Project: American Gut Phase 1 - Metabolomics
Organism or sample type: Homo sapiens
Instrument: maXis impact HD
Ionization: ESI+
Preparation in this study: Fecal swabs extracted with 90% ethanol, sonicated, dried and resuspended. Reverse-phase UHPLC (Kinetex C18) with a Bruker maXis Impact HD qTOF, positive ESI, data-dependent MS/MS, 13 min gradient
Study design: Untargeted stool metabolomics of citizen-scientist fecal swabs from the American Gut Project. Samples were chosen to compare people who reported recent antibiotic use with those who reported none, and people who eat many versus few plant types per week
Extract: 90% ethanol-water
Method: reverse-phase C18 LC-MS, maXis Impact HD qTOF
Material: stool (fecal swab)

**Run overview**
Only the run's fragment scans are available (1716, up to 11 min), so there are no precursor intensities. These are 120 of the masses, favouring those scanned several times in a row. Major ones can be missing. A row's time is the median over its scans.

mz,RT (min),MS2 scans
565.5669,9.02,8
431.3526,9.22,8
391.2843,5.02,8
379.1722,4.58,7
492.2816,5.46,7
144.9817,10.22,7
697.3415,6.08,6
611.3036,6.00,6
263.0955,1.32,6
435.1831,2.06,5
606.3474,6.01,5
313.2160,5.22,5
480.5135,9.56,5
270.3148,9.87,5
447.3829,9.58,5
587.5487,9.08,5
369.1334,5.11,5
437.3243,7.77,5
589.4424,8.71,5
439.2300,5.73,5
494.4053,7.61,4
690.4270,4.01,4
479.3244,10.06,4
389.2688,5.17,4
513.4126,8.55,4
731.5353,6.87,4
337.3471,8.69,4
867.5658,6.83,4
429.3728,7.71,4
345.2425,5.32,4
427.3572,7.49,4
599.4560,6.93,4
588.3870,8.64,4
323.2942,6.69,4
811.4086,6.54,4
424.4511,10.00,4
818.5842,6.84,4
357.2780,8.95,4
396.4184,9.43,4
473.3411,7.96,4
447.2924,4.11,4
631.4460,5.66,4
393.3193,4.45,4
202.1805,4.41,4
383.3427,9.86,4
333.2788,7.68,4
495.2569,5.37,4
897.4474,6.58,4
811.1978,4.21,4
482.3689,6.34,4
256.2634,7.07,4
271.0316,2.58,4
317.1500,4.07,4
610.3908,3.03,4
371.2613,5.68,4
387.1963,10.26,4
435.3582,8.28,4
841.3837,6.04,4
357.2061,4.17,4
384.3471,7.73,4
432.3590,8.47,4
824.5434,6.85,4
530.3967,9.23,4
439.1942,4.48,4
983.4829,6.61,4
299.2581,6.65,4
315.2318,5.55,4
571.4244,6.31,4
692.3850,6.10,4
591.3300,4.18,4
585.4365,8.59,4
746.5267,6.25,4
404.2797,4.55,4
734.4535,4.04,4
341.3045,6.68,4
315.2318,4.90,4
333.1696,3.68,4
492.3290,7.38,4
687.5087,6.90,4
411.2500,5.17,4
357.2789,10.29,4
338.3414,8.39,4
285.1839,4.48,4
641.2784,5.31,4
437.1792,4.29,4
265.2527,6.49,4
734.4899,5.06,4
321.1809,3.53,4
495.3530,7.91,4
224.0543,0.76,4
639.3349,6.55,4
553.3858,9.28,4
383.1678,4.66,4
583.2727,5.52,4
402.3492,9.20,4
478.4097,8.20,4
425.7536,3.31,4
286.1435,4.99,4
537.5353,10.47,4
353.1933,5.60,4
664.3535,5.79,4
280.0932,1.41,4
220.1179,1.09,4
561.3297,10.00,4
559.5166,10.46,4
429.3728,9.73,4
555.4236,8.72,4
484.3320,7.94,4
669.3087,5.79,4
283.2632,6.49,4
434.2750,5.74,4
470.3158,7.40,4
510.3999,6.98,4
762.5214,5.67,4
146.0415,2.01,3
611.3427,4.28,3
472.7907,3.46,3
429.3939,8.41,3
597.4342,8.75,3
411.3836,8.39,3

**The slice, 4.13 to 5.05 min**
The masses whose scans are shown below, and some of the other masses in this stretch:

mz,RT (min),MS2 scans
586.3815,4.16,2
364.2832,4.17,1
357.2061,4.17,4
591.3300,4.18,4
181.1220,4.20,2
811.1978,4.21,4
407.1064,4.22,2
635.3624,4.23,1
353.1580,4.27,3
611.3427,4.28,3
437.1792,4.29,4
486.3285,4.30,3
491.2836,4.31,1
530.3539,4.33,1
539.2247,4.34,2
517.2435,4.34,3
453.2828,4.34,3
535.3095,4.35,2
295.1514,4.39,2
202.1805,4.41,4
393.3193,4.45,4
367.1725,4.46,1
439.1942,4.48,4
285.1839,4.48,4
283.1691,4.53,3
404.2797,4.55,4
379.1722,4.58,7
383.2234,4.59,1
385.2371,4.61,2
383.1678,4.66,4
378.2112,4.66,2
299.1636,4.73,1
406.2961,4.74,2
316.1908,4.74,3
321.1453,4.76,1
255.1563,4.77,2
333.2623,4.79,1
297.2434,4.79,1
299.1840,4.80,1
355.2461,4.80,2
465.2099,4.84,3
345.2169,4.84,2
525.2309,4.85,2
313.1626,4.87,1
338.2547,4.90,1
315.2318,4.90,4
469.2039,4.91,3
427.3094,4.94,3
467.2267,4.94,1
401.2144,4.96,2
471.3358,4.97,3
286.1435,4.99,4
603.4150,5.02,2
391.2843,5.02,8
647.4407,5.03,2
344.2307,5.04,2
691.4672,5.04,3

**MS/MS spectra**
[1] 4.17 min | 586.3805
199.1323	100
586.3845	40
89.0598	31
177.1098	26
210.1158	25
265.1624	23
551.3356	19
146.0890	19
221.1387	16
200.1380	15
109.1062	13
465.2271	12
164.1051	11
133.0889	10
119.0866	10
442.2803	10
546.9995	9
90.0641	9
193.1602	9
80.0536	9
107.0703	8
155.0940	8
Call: Ion formula probably C27H56NO12+. This scan alone may not settle the call.

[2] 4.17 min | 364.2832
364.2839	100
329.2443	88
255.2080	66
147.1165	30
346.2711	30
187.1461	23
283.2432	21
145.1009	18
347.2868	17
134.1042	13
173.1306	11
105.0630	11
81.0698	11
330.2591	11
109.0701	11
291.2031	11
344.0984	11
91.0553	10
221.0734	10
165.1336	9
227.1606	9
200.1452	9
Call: Ion formula probably C22H38NO3+.

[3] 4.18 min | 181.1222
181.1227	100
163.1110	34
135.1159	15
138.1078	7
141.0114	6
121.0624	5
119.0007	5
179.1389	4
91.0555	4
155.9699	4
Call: [M+H]+ of C11H16O2; best candidate, uncertain: Dihydroactinidiolide, CC1(C)CCCC2(C)OC(=O)C=C12. Confidence 0.53.
Assigned peaks:
- 181.1227 C11H17O2+ (precursor)
- 163.1110 C11H15O+ loss of H2O
- 135.1159 C10H15+ loss of CH2O2
Structure candidates for C11H16O2 [M+H]+, most likely first:
- Dihydroactinidiolide, CC1(C)CCCC2(C)OC(=O)C=C12: 0.53
- CC(C)=C1CC(C=O)C(C)C=C1O: 0.06
- 1-methyl-5-propan-2-yl-8-oxabicyclo[3.2.1]oct-3-en-2-one, CC(C)C12C=CC(=O)C(C)(CC1)O2: 0.04
- other: 0.37

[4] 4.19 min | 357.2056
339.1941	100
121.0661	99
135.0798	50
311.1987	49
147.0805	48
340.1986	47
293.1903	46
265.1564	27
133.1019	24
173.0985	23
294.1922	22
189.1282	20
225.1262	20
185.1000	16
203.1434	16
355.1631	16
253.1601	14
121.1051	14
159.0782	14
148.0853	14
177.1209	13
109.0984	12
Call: Likely formula C22H28O4 ([M+H]+, ion C22H29O4+).

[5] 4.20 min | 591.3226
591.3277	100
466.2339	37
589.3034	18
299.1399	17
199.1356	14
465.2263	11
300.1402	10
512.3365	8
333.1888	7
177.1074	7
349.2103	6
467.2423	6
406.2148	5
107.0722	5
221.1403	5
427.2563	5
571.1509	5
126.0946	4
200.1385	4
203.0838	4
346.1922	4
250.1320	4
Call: Unassigned.

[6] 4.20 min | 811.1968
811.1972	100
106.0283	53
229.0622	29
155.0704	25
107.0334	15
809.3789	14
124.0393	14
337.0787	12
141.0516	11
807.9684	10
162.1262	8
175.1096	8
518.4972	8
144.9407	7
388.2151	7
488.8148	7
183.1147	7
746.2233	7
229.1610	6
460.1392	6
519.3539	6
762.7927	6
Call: Likely formula C42H30N6O12 ([M+H]+, ion C42H31N6O12+).

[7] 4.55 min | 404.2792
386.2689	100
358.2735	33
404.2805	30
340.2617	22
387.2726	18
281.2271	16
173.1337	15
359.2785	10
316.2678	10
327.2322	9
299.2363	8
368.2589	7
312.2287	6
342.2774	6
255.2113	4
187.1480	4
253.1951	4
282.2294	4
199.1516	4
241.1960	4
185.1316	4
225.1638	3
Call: Likely formula C24H37NO4 ([M+H]+, ion C24H38NO4+). Confidence 0.70.
Assigned peaks:
- 404.2805 C24H38NO4+ (precursor)
- 386.2689 C24H36NO3+ loss of H2O
- 368.2589 C24H34NO2+ loss of 2 H2O
- 358.2735 C23H36NO2+ loss of CH2O2
- 342.2774 C23H36NO+ loss of CH2O3
- 340.2617 C23H34NO+ loss of CH2O2 + H2O
- 327.2322 C22H31O2+ loss of C2H7NO2
- 299.2363 C21H31O+
- 281.2271 C21H29+
- 255.2113 C19H27+
- 253.1951 C19H25+
- 187.1480 C14H19+

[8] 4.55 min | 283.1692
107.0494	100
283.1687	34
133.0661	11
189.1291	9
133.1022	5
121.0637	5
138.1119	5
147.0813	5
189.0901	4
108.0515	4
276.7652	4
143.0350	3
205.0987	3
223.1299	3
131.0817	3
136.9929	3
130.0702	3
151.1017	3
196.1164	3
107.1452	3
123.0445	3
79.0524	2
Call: Likely formula C19H22O2 ([M+H]+, ion C19H23O2+). This scan alone may not settle the call. Confidence 0.76.
Assigned peaks:
- 283.1687 C19H23O2+ (precursor)
- 189.0901 C12H13O2+ loss of C7H10
- 121.0637 C8H9O+
- 107.0494 C7H7O+

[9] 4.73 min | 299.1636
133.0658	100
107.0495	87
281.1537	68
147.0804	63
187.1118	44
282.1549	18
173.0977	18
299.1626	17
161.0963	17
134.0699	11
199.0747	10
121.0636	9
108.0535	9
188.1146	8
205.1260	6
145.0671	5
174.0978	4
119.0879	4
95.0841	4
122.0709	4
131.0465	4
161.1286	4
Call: Ion formula probably C19H23O3+. This scan alone may not settle the call. Confidence 0.87.
Assigned peaks:
- 299.1626 C19H23O3+ (precursor)
- 281.1537 C19H21O2+ loss of H2O
- 199.0747 C13H11O2+
- 187.1118 C13H15O+
- 161.0963 C11H13O+
- 147.0804 C10H11O+
- 121.0636 C8H9O+
- 107.0495 C7H7O+

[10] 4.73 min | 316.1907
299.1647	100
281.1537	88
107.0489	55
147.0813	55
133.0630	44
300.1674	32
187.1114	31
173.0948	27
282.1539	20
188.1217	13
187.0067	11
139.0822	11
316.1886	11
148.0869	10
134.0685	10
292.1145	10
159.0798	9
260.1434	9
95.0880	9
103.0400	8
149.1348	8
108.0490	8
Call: Ion formula probably C19H26NO3+. This ion alone may not settle the call. Confidence 0.54.
Assigned peaks:
- 316.1886 C19H26NO3+ (precursor)
- 299.1647 C19H23O3+ loss of NH3
- 281.1537 C19H21O2+ loss of H2O + NH3
- 187.1114 C13H15O+
- 173.0948 C12H13O+
- 159.0798 C11H11O+
- 107.0489 C7H7O+

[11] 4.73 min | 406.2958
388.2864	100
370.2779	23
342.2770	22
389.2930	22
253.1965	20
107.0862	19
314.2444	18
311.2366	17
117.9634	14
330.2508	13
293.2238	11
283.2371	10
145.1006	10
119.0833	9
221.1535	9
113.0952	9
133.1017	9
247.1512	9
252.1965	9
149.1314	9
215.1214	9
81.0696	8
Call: The ion is C24H40NO4+.

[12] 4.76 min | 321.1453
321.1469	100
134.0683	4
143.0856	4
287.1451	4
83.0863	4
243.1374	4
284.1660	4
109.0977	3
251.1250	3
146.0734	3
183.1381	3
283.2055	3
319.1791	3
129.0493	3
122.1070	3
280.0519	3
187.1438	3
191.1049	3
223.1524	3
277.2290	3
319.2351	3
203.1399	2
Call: The ion is C19H22NaO3+. This ion alone may not settle the call.

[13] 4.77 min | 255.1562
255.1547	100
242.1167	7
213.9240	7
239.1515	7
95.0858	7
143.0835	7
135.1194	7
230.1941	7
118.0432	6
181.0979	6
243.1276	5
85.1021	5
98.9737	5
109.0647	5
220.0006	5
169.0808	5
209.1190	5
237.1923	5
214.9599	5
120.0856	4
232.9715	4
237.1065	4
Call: Ion formula probably C12H24NaO4+. This scan alone may not settle the call.

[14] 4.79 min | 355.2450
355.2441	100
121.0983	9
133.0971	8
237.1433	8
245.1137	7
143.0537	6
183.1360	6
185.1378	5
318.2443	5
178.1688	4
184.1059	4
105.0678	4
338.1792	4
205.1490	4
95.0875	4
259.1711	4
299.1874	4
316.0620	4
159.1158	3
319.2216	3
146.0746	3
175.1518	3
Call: The ion is C18H36NaO5+. This ion alone may not settle the call.

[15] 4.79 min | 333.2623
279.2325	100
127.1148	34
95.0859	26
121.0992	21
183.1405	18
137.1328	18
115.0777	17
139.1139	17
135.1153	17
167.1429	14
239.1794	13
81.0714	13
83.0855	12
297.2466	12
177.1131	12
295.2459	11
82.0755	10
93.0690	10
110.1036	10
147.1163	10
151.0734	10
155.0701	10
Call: The ion is C18H37O5+. This scan alone may not settle the call.

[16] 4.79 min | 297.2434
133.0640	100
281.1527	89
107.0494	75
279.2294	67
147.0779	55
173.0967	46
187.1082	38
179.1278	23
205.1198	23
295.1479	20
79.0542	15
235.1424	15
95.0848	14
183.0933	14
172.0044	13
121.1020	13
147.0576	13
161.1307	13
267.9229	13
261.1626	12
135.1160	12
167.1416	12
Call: Ion formula probably C18H33O3+. Much of the strong signal is not assigned to this ion.

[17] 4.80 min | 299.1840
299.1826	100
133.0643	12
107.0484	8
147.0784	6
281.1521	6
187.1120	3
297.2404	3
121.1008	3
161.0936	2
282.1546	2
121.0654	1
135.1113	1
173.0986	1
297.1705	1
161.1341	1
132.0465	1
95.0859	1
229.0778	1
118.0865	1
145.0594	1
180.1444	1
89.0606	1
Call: [M+H]+ of C16H26O5; best candidate, uncertain: Artemether, COC1OC2OC3(C)CCC4C(C)CCC(C1C)C24OO3. This scan alone may not settle the call. Confidence 0.52.
Assigned peaks:
- 299.1826 C16H27O5+ (precursor)
- 187.1120 C13H15O+
- 133.0643 C9H9O+
- 121.1008 C9H13+
- 121.0654 C8H9O+
- 107.0484 C7H7O+
- 95.0859 C7H11+
Structure candidates for C16H26O5 [M+H]+, most likely first:
- Artemether, COC1OC2OC3(C)CCC4C(C)CCC(C1C)C24OO3: 0.52
- COC1OC(OC(C)=O)C23OCCC2C(C)CCC3C1C: 0.07
- CCC1CC2(CC)OC(=CC(=O)OC)C(O)(CC)C2C1O: 0.04
- other: 0.37

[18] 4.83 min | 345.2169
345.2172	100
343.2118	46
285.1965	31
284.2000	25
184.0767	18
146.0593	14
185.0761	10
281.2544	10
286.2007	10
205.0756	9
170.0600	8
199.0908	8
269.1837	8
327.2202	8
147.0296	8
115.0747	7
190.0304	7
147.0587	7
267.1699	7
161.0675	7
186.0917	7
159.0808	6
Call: Precursor loses C2H4O2 to 285.1965, C6H6 to 267.1699.

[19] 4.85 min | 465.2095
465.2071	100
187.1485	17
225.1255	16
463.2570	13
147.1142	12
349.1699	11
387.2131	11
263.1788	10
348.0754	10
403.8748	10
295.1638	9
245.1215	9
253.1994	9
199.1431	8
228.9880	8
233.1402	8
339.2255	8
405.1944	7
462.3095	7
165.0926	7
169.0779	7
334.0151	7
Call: Ion formula probably C22H34NaO9+. This scan alone may not settle the call.

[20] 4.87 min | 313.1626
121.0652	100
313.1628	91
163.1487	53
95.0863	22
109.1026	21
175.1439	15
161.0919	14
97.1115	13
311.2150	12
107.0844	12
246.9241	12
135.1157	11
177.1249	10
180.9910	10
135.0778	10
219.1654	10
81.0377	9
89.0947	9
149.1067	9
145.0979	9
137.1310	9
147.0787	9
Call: Ion formula probably C14H26NaO6+. This ion alone may not settle the call. Confidence 0.62.
Assigned peaks:
- 313.1628 C14H26NaO6+ (precursor)
- 177.1249 C10H18NaO+
- 163.1487 C12H19+
- 147.0787 C8H12NaO+
- 135.1157 C10H15+
- 135.0778 C7H12NaO+
- 121.0652 C8H9O+
- 107.0844 C8H11+
- 95.0863 C7H11+

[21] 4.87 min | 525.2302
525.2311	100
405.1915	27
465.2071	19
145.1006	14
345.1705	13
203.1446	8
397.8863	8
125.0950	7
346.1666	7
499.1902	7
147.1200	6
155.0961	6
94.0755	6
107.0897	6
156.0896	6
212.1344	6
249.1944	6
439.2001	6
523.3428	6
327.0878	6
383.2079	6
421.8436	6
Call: Ion formula probably C24H38NaO11+. This scan alone may not settle the call.

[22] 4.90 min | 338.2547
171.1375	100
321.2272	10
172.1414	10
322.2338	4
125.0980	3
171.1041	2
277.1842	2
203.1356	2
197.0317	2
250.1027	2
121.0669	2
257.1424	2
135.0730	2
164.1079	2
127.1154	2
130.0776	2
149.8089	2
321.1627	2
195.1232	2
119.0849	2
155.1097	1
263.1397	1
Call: [M+NH4]+ of C16H32O6; best candidate, uncertain: 2-[2-[2-(2-hydroxyethoxy)ethoxy]ethoxy]ethyl octanoate, CCCCCCCC(=O)OCCOCCOCCOCCO. Confidence 0.68. Likely class: Fatty Acyls.
Assigned peaks:
- 321.2272 C16H33O6+ loss of NH3
- 171.1375 C10H19O2+
Structure candidates for C16H32O6 [M+NH4]+, most likely first:
- 2-[2-[2-(2-hydroxyethoxy)ethoxy]ethoxy]ethyl octanoate, CCCCCCCC(=O)OCCOCCOCCOCCO: 0.68
- CCCCC(CC)C(=O)OCCOCCOCCOCCO: 0.04
- other: 0.28

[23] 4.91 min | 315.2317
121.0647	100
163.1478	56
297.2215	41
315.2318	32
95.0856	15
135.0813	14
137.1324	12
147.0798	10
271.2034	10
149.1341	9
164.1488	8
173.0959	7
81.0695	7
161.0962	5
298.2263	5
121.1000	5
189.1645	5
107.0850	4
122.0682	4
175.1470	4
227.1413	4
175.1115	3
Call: Likely formula C21H30O2 ([M+H]+, ion C21H31O2+). Confidence 0.99. Likely class: Steroids and steroid derivatives.
Assigned peaks:
- 315.2318 C21H31O2+ (precursor)
- 297.2215 C21H29O+ loss of H2O
- 189.1645 C14H21+
- 173.0959 C12H13O+
- 163.1478 C12H19+
- 161.0962 C11H13O+
- 147.0798 C10H11O+
- 137.1324 C10H17+
- 121.1000 C9H13+
- 121.0647 C8H9O+
- 107.0850 C8H11+
- 95.0856 C7H11+
- 81.0695 C6H9+
Structure candidates for C21H30O2 [M+H]+, most likely first:
- CC(O)C1CCC2C3CCC4=CC(=O)C=CC4(C)C3CCC12C (in silico): 0.11
- CCC1(O)CCC2C3CCC4=CC(=O)C=CC4(C)C3CCC21C: 0.06
- other: 0.83

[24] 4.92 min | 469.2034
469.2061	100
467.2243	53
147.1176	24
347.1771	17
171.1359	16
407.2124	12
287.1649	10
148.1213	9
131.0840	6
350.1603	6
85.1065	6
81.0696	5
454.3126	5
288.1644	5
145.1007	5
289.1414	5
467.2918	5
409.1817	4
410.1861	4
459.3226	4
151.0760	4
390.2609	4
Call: Ion formula probably C21H34NaO10+. This scan alone may not settle the call.

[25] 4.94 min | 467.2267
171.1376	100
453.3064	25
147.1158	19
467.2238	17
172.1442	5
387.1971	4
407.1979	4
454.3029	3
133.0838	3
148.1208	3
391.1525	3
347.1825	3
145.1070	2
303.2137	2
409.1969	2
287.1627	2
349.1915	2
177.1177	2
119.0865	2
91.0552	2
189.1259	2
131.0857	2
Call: Ion formula probably C22H36NaO9+. This scan alone may not settle the call. Confidence 0.79.
Assigned peaks:
- 467.2238 C22H36NaO9+ (precursor)
- 387.1971 C17H32NaO8+ loss of C5H4O
- 171.1376 C10H19O2+
- 147.1158 C11H15+

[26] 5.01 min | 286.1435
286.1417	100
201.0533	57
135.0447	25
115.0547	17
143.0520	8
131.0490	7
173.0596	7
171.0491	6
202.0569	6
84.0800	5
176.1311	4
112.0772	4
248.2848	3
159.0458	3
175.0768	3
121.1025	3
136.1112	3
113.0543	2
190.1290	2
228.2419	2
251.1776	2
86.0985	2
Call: The ion is C17H20NO3+. Confidence 1.00. Likely class: Benzodioxoles.
Assigned peaks:
- 286.1417 C17H20NO3+ (precursor)
- 201.0533 C12H9O3+ loss of C5H11N
- 173.0596 C11H9O2+
- 136.1112 C9H14N+
- 135.0447 C8H7O2+
- 131.0490 C9H7O+
- 115.0547 C9H7+
- 84.0800 C5H10N+

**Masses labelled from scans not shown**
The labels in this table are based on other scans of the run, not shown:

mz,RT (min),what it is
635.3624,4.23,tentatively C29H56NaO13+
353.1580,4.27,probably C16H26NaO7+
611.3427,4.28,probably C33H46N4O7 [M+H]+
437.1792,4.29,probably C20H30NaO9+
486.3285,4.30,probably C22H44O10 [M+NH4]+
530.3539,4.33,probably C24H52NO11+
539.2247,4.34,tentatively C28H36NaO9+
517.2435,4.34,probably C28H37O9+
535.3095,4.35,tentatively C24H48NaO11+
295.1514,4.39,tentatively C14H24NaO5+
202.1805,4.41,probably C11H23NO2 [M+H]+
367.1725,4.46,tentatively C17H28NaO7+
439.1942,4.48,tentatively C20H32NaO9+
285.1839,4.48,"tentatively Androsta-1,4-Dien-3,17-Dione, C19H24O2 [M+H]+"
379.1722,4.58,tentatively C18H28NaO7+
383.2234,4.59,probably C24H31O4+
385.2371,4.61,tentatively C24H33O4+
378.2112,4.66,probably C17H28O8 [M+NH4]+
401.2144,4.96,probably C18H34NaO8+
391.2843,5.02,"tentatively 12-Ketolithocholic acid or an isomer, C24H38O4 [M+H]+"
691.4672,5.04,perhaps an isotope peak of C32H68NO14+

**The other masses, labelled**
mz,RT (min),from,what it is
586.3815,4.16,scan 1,tentatively C27H56NO12+
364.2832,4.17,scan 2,tentatively C22H38NO3+
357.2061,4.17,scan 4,probably C22H28O4 [M+H]+
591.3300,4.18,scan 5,unknown
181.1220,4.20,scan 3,"tentatively Dihydroactinidiolide, C11H16O2 [M+H]+"
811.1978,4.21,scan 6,probably C42H30N6O12 [M+H]+
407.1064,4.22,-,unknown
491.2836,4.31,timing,probably [M+Na]+ of the molecule that gives 486.3285 (C22H44O10)
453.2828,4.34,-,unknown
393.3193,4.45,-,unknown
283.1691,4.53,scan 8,probably C19H22O2 [M+H]+
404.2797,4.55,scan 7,probably C24H37NO4 [M+H]+
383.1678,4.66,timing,probably [M+Na]+ of the molecule that gives 378.2112 (C17H28O8)
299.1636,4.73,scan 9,tentatively C19H23O3+
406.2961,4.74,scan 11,probably C24H40NO4+
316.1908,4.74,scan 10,tentatively C19H26NO3+
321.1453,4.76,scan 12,probably C19H22NaO3+
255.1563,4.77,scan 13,tentatively C12H24NaO4+
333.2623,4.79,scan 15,probably C18H37O5+
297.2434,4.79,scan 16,tentatively C18H33O3+ (the spectrum may be mixed)
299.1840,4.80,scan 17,"tentatively Artemether, C16H26O5 [M+H]+"
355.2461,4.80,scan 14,probably C18H36NaO5+
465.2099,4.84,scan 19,tentatively C22H34NaO9+
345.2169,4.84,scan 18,unknown
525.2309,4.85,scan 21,tentatively C24H38NaO11+
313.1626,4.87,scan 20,tentatively C14H26NaO6+
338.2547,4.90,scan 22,"tentatively 2-[2-[2-(2-hydroxyethoxy)ethoxy]ethoxy]ethyl octanoate, C16H32O6 [M+NH4]+, usually a lab contaminant"
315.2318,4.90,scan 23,probably C21H30O2 [M+H]+
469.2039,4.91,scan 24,tentatively C21H34NaO10+
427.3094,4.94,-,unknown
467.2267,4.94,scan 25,tentatively C22H36NaO9+
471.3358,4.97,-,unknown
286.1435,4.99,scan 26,C17H20NO3+
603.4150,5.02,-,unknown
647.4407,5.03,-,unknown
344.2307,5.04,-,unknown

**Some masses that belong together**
- At 4.30 min, 2 masses probably come from one molecule, C22H44O10: 486.3285 [M+NH4]+ and 491.2836 [M+Na]+.
- At 4.66 min, 2 masses probably come from one molecule, C17H28O8: 378.2112 [M+NH4]+ and 383.1678 [M+Na]+.